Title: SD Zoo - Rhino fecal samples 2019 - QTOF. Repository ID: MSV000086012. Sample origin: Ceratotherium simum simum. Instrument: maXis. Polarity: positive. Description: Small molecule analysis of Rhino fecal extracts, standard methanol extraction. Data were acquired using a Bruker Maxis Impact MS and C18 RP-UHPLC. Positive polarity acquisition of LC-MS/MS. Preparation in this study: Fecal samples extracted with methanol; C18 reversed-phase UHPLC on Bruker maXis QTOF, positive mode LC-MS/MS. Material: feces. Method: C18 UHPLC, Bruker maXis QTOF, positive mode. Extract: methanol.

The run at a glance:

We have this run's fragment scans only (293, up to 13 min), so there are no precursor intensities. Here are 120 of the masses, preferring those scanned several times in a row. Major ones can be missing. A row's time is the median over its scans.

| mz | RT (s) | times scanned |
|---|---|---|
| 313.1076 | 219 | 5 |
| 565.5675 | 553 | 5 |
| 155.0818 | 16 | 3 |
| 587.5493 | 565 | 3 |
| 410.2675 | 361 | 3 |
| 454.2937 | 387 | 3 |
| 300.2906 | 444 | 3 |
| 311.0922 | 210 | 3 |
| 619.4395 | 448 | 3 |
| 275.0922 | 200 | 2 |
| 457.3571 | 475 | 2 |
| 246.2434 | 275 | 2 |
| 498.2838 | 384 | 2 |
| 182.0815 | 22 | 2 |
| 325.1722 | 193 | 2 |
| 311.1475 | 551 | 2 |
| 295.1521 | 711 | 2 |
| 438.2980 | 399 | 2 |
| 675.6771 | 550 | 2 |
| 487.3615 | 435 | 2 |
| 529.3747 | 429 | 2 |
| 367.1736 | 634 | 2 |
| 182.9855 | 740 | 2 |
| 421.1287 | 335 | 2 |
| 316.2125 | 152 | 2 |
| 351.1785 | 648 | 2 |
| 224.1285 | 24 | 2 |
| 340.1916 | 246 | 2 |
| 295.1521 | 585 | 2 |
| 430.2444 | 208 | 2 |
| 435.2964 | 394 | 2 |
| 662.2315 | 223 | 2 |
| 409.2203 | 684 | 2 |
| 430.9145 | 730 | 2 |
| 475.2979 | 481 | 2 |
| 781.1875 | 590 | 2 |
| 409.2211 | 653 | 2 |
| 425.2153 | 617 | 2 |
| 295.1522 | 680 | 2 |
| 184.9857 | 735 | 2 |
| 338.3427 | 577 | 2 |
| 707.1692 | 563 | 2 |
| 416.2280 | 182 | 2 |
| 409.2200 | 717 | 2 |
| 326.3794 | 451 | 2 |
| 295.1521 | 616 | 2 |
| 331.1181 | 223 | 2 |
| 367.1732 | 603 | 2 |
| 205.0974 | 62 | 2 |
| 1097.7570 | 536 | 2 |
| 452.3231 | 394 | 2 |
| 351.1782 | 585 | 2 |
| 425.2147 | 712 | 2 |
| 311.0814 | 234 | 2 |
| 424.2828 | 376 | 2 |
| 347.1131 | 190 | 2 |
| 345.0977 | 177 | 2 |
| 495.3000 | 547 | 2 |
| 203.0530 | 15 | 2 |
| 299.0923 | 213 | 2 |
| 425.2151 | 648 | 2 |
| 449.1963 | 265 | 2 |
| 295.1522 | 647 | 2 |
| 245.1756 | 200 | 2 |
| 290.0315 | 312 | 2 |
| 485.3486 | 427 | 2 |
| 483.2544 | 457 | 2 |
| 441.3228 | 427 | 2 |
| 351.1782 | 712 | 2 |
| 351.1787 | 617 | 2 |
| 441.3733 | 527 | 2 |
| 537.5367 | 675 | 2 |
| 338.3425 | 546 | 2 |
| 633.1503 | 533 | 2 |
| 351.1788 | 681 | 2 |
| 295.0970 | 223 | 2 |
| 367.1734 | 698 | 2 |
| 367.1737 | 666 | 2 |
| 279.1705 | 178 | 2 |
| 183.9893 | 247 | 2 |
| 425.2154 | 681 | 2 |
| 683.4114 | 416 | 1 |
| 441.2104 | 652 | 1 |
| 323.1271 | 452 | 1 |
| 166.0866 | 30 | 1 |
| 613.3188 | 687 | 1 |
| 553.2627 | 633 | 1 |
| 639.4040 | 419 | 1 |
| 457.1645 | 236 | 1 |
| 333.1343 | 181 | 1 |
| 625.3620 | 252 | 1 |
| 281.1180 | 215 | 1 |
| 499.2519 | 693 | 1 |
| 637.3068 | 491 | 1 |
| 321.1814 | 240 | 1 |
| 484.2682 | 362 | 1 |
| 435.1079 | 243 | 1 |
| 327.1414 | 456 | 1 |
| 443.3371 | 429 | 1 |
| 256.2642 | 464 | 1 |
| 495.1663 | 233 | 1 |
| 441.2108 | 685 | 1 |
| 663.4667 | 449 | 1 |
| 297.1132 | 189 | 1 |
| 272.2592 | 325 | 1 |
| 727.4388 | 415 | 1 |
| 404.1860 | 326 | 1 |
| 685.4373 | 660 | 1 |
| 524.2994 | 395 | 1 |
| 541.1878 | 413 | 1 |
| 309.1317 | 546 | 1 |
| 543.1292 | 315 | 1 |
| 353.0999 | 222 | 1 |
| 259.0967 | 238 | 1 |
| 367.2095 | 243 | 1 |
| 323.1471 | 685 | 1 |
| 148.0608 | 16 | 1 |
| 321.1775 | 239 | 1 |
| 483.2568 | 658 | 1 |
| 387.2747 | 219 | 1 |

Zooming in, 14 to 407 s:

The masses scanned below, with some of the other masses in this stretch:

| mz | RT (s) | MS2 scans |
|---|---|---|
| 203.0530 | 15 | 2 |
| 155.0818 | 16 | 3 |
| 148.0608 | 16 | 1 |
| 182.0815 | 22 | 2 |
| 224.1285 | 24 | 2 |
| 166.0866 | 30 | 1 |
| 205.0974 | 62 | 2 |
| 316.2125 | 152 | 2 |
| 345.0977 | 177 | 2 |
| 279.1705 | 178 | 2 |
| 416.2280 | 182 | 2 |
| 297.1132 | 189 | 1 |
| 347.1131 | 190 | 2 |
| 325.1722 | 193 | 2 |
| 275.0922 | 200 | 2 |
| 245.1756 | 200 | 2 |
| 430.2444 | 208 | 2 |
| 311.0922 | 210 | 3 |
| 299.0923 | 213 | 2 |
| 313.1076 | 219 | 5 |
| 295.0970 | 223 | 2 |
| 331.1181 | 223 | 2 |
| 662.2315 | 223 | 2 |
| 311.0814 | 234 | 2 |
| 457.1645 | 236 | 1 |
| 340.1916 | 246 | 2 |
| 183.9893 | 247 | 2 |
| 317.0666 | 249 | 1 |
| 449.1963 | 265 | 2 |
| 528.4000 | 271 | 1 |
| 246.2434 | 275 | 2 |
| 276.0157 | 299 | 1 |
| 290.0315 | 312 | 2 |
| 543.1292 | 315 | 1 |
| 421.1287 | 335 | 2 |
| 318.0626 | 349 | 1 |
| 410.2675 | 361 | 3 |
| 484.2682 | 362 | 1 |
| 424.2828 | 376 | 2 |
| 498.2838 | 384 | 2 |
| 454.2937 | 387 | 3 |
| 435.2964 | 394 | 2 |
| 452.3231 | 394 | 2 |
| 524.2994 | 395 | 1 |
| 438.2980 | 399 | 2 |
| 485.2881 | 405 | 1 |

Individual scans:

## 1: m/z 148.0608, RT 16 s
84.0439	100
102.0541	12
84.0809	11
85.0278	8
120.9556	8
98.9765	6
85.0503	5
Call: glutamic acid, NC(CCC(=O)O)C(=O)O; C5H9NO4, [M+H]+. No standard was run. Estimated probability 0.97.
Chance of each structure for C5H9NO4 [M+H]+: glutamic acid, NC(CCC(=O)O)C(=O)O, p=0.97; something else, p=0.03
Peak assignments: 85.0278 C4H5O2+ loss of CH5NO2; 84.0439 C4H6NO+ loss of CH2O2 + H2O

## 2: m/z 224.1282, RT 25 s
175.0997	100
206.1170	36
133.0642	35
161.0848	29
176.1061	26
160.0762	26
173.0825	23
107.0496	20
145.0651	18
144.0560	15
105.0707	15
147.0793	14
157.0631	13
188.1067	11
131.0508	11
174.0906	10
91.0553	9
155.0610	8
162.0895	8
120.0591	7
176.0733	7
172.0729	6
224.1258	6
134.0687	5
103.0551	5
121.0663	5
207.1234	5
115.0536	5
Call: Tentative composition C12H18NO3+. Another ion of the same compound would help confirm this. Estimated probability 0.55.
Peak assignments: 188.1067 C12H14NO+ loss of 2 H2O; 175.0997 C11H13NO+•; 161.0848 C10H11NO+•; 160.0762 C10H10NO+; 145.0651 C10H9O+; 107.0496 C7H7O+ loss of C5H11NO2; 105.0707 C8H9+ loss of C4H9NO3; 103.0551 C8H7+ loss of C4H11NO3; 91.0553 C7H7+ loss of C5H11NO3

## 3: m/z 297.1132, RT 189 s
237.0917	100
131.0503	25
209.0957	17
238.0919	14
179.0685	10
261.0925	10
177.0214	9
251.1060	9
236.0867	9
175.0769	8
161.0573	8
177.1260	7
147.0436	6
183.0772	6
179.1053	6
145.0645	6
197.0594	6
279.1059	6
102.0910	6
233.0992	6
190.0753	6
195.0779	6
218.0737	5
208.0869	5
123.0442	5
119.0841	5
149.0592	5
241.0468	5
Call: C18H17O4+; most likely C18H16O4 as [M+H]+. No structure assigned. Estimated probability 0.74.
Peak assignments: 261.0925 C18H13O2+ loss of 2 H2O; 251.1060 C17H15O2+ loss of CH2O2; 237.0917 C16H13O2+ loss of C2H4O2; 209.0957 C15H13O+ loss of C3H4O3; 197.0594 C13H9O2+ loss of C5H8O2; 175.0769 C11H11O2+ loss of C7H6O2; 149.0592 C9H9O2+ loss of C9H8O2; 147.0436 C9H7O2+ loss of C9H10O2; 145.0645 C10H9O+ loss of C8H8O3; 131.0503 C9H7O+ loss of C9H10O3

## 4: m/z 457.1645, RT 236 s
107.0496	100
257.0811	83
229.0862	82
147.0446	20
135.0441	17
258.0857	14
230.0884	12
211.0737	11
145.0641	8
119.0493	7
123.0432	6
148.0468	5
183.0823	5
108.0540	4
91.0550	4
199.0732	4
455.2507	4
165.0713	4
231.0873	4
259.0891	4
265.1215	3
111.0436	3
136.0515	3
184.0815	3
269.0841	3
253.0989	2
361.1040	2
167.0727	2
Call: Ion formula C28H25O6+; adduct and structure open. Estimated probability 0.98.
Peak assignments: 257.0811 C15H13O4+; 229.0862 C14H13O3+; 147.0446 C9H7O2+; 135.0441 C8H7O2+; 119.0493 C8H7O+; 107.0496 C7H7O+

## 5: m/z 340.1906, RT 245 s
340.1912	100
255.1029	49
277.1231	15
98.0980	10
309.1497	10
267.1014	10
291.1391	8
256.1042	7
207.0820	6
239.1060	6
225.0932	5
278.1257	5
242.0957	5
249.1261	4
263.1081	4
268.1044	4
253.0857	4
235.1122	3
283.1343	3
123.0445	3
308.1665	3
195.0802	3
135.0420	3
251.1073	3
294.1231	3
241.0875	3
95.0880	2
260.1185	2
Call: Ion formula C21H26NO3+; adduct and structure open. Estimated probability 0.99.
Peak assignments: 340.1912 C21H26NO3+ (precursor); 309.1497 C20H21O3+ loss of CH5N; 308.1665 C20H22NO2+ loss of CH4O; 291.1391 C20H19O2+; 283.1343 C18H19O3+ loss of C3H7N; 277.1231 C19H17O2+; 267.1014 C17H15O3+ loss of C4H11N; 263.1081 C18H15O2+; 255.1029 C16H15O3+ loss of C5H11N; 253.0857 C16H13O3+ loss of C5H13N; 251.1073 C17H15O2+ loss of C4H11NO; 241.0875 C15H13O3+ loss of C6H13N; 235.1122 C17H15O+ loss of C4H11NO2; 207.0820 C15H11O+ loss of C6H15NO2; 195.0802 C14H11O+ loss of C7H15NO2

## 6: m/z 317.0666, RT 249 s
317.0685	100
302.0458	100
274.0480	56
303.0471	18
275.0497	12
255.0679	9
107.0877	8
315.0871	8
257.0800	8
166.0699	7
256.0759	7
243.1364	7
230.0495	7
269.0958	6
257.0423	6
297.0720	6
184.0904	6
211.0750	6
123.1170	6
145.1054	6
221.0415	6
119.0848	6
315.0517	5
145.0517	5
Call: Ion formula C16H13O7+; adduct and structure open. A better scan would help confirm this.

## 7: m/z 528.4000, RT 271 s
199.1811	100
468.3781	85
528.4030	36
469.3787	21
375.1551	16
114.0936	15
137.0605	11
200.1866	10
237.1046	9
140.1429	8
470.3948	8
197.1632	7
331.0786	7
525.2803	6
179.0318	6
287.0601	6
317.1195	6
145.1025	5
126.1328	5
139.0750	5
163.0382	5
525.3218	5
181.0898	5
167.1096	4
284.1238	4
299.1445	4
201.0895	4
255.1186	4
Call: Neutral losses: C2H4O2 to 468.3781. Fragments with one fitting formula: 145.1025 C11H13+, 140.1429 C9H18N+. Formula: undetermined. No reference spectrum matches.

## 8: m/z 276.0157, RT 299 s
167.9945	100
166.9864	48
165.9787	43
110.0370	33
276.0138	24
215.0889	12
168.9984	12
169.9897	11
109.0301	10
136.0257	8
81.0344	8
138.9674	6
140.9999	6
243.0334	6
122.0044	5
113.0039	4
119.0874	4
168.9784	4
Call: C13H10NO2S2+; most likely C13H9NO2S2 as [M+H]+. No structure assigned. Estimated probability 0.95.
Chance of each structure for C13H9NO2S2 [M+H]+: 2-(1,3-benzothiazol-2-ylsulfanyl)benzene-1,4-diol, Oc1ccc(O)c(Sc2nc3ccccc3s2)c1, p=0.20; 4-(1,3-benzothiazol-2-ylsulfanyl)benzene-1,3-diol, Oc1ccc(Sc2nc3ccccc3s2)c(O)c1, p=0.13; Oc1ccc(Sc2nc3ccccc3s2)cc1O (in silico), p=0.04; something else, p=0.63
Peak assignments: 276.0138 C13H10NO2S2+ (precursor); 167.9945 C7H6NS2+ loss of C6H4O2; 166.9864 C7H5NS2+•; 165.9787 C7H4NS2+ loss of C6H6O2; 110.0370 C6H6O2+•; 81.0344 C5H5O+ loss of C8H5NOS2

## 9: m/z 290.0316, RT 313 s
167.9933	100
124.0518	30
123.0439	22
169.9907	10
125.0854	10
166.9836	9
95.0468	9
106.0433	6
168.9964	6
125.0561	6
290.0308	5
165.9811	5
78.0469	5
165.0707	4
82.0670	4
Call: Formula only (level 4): C8H10F3NO5S, [M+H]+.
Peak assignments: 290.0308 C8H11F3NO5S+ (precursor); 167.9933 C4H4F2NO2S+ loss of C4H7FO3; 165.9811 C3H4NO5S+ loss of C5H7F3; 124.0518 C7H8O2+•

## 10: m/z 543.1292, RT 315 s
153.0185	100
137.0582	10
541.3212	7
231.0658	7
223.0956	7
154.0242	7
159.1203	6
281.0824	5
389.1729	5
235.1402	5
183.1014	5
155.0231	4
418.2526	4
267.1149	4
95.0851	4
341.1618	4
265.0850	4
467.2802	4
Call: C30H23O10+; most likely C30H22O10 as [M+H]+. No structure assigned. Estimated probability 0.82. Class: Flavonoids.
Chance of each structure for C30H22O10 [M+H]+: Chamaejasmin, O=C1c2c(O)cc(O)cc2OC(c2ccc(O)cc2)C1C1C(=O)c2c(O)cc(O)cc2OC1c1ccc(O)cc1, p=0.33; O=C1CC(c2ccc(O)cc2)Oc2c1c(O)cc(O)c2C1C(=O)c2c(O)cc(O)cc2OC1c1ccc(O)cc1, p=0.04; something else, p=0.63
Peak assignments: 281.0824 C17H13O4+; 231.0658 C13H11O4+; 153.0185 C7H5O4+

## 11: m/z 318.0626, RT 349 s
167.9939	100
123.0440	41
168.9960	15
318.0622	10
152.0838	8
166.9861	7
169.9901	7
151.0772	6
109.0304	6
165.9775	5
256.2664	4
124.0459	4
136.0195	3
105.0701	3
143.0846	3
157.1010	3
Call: Tentative composition C16H16NO2S2+. Estimated probability 0.58.
Peak assignments: 318.0622 C16H16NO2S2+ (precursor); 167.9939 C7H6NS2+ loss of C9H10O2

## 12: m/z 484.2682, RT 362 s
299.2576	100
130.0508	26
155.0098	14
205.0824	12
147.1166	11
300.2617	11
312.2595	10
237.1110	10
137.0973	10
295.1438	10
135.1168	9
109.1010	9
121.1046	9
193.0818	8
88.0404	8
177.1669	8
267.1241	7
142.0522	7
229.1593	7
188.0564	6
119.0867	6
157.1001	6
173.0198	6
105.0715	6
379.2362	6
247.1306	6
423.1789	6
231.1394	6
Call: Probably LPS 15:0, C21H42NO9P, as [M+H]+. Estimated probability 0.74.
Peak assignments: 299.2576 C18H35O3+ loss of C3H8NO6P; 231.1394 C15H19O2+; 229.1593 C16H21O+; 188.0564 C7H10NO5+; 147.1166 C11H15+; 137.0973 C9H13O+; 135.1168 C10H15+; 130.0508 C5H8NO3+; 119.0867 C9H11+; 109.1010 C8H13+; 88.0404 C3H6NO2+

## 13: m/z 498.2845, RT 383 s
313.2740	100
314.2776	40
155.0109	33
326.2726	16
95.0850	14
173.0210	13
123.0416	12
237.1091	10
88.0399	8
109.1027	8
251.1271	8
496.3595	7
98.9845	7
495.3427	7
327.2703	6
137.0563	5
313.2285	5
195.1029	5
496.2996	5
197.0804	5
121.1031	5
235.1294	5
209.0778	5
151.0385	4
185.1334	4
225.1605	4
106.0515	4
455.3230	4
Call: Ion formula C22H45NO9P+; adduct and structure open. Estimated probability 1.00.
Peak assignments: 313.2740 C19H37O3+ loss of C3H8NO6P; 197.0804 C10H13O4+; 195.1029 C11H15O3+; 185.1334 C14H17+; 173.0210 C3H10O6P+; 155.0109 C3H8O5P+; 151.0385 C8H7O3+; 98.9845 H4O4P+; 95.0850 C7H11+; 88.0399 C3H6NO2+

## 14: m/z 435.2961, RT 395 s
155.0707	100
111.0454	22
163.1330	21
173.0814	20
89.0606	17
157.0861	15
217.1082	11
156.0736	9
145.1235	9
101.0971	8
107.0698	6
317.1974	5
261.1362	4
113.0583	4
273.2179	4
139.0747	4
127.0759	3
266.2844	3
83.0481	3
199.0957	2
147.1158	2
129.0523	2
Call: Formula C22H42O8, ion [M+H]+. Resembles Bis[2-(2-butoxyethoxy)ethyl] hexandioate (CCCCOCCOCCOC(=O)CCCCC(=O)OCCOCCOCCCC) but not peak for peak; possibly an isomer.
Peak assignments: 317.1974 C16H29O6+ loss of C6H14O2; 217.1082 C10H17O5+; 173.0814 C8H13O4+; 163.1330 C8H19O3+; 157.0861 C8H13O3+; 155.0707 C8H11O3+; 145.1235 C8H17O2+; 127.0759 C7H11O2+; 111.0454 C6H7O2+; 107.0698 C4H11O3+; 101.0971 C6H13O+; 89.0606 C4H9O2+

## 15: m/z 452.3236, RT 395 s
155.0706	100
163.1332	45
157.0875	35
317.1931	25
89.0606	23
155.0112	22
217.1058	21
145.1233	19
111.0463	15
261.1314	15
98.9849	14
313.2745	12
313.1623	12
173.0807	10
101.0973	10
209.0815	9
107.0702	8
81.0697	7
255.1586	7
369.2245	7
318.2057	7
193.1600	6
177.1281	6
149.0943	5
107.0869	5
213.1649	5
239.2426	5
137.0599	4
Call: Elutes with scan 14, and together they fit one molecule, C22H42O8, as [M+H]+ there and [M+NH4]+ here. Tentatively Bis[2-(2-butoxyethoxy)ethyl] hexandioate, CCCCOCCOCCOC(=O)CCCCC(=O)OCCOCCOCCCC (C22H42O8, [M+NH4]+). Estimated probability 0.63.
Chance of each structure for C22H42O8 [M+NH4]+: Bis[2-(2-butoxyethoxy)ethyl] hexandioate, CCCCOCCOCCOC(=O)CCCCC(=O)OCCOCCOCCCC, p=0.63; bis[2-[2-(2-methylpropoxy)ethoxy]ethyl] hexanedioate, CC(C)COCCOCCOC(=O)CCCCC(=O)OCCOCCOCC(C)C, p=0.07; bis[2-(2-butoxyethoxy)ethyl] 2-propylpropanedioate, CCCCOCCOCCOC(=O)C(CCC)C(=O)OCCOCCOCCCC, p=0.04; something else, p=0.26
Peak assignments: 313.2745 C19H37O3+ loss of C3H9NO5; 213.1649 C16H21+; 209.0815 C11H13O4+; 193.1600 C13H21O+; 177.1281 C12H17O+; 173.0807 C8H13O4+; 163.1332 C8H19O3+; 155.0706 C8H11O3+; 145.1233 C8H17O2+; 137.0599 C8H9O2+; 107.0869 C8H11+; 107.0702 C4H11O3+; 101.0973 C6H13O+; 89.0606 C4H9O2+; 81.0697 C6H9+

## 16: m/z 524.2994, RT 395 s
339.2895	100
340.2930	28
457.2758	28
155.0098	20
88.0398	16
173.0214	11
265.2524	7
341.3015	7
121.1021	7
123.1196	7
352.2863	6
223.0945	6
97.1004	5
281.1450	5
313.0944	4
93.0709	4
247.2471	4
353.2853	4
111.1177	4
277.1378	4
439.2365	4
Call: [M+H]+ of C24H46NO9P. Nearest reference: LPS 18:1; the fit is partial. Double-bond position and branching are not determined.
Peak assignments: 352.2863 C21H38NO3+ loss of C3H9O6P; 339.2895 C21H39O3+ loss of C3H8NO6P; 265.2524 C18H33O+; 173.0214 C3H10O6P+; 121.1021 C9H13+; 93.0709 C7H9+; 88.0398 C3H6NO2+

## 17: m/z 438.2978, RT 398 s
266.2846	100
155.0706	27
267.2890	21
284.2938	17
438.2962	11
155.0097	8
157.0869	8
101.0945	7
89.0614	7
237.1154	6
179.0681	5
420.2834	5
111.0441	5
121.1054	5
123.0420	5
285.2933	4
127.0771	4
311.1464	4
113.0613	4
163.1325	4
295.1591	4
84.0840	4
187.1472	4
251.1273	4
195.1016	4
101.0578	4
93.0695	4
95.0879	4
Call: Tentatively the lipid LPE O-16:1 (C21H44NO6P, [M+H]+). Estimated probability 0.64.
Peak assignments: 438.2962 C21H45NO6P+ (precursor); 266.2846 C18H36N+ loss of C3H9O6P; 163.1325 C8H19O3+; 157.0869 C8H13O3+; 155.0706 C8H11O3+; 111.0441 C6H7O2+

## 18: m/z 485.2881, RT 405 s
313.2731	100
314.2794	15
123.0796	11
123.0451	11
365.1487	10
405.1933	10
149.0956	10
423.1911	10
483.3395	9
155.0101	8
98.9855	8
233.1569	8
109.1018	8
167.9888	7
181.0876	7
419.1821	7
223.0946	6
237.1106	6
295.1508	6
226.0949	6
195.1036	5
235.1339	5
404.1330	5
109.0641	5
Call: Probably LPG 16:0, C22H45O9P, as [M+H]+. Estimated probability 0.71.
Peak assignments: 313.2731 C19H37O3+ loss of C3H9O6P; 235.1339 C14H19O3+; 155.0101 C3H8O5P+; 149.0956 C10H13O+; 109.1018 C8H13+

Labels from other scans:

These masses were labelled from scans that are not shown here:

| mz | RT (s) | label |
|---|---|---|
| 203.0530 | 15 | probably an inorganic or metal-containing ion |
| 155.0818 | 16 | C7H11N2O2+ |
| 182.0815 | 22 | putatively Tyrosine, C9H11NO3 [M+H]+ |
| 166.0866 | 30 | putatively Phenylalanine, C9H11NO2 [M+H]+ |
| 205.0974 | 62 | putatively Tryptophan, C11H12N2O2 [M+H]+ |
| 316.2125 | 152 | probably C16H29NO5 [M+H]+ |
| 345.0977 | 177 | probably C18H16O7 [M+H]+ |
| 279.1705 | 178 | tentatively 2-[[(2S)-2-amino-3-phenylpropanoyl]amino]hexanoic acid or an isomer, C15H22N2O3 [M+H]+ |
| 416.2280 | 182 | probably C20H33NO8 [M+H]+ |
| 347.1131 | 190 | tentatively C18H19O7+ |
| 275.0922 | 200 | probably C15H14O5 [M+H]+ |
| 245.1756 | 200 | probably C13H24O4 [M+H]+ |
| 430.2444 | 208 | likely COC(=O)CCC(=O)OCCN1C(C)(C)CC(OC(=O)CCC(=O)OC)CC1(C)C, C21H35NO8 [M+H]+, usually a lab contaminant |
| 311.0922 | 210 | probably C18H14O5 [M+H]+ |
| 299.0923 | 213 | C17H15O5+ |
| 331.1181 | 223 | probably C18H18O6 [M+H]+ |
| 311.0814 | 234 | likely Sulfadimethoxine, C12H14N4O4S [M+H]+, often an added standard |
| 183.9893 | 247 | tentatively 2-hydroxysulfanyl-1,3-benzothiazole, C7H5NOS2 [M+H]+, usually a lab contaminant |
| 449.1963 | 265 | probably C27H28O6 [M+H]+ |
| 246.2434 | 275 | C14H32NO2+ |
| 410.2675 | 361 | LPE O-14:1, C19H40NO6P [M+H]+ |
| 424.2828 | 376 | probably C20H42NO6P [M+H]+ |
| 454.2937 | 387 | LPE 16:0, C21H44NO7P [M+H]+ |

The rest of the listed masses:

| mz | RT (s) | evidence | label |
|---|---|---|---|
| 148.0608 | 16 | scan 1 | glutamic acid, C5H9NO4 [M+H]+ |
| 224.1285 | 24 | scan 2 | tentatively C12H18NO3+ |
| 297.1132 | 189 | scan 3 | probably C18H16O4 [M+H]+ |
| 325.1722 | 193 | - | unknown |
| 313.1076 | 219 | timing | probably [M+H-H2O]+ of the molecule that gives 331.1181 (C18H18O6) |
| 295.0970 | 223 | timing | probably [M+H-2H2O]+ of the molecule that gives 331.1181 (C18H18O6) |
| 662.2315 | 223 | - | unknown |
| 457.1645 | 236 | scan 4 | C28H25O6+ |
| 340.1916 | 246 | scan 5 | C21H26NO3+ |
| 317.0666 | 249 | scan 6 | probably C16H13O7+ |
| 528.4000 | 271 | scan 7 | unknown |
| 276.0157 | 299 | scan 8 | probably C13H9NO2S2 [M+H]+ |
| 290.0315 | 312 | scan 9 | probably C8H10F3NO5S [M+H]+ |
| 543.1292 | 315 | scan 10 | probably C30H22O10 [M+H]+ |
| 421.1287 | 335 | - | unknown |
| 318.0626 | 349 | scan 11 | tentatively C16H16NO2S2+ |
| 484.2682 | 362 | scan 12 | likely LPS 15:0, C21H42NO9P [M+H]+ |
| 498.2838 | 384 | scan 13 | C22H45NO9P+ |
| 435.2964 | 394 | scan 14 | tentatively Bis[2-(2-butoxyethoxy)ethyl] hexandioate or an isomer, C22H42O8 [M+H]+, usually a lab contaminant |
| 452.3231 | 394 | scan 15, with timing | probably [M+NH4]+ of the molecule that gives 435.2964 (tentatively Bis[2-(2-butoxyethoxy)ethyl] hexandioate or an isomer), usually a lab contaminant |
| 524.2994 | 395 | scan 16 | tentatively LPS 18:1 or an isomer, C24H46NO9P [M+H]+ |
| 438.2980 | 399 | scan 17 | tentatively LPE O-16:1, C21H44NO6P [M+H]+ |
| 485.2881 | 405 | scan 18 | likely LPG 16:0, C22H45O9P [M+H]+ |

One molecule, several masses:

- At 223 s, 3 masses probably come from one molecule, C18H18O6: 331.1181 [M+H]+, 313.1076 [M+H-H2O]+ and 295.0970 [M+H-2H2O]+.
- At 394 s, 2 masses probably come from one molecule, tentatively Bis[2-(2-butoxyethoxy)ethyl] hexandioate or an isomer (C22H42O8), usually a lab contaminant: 435.2964 [M+H]+ and 452.3231 [M+NH4]+.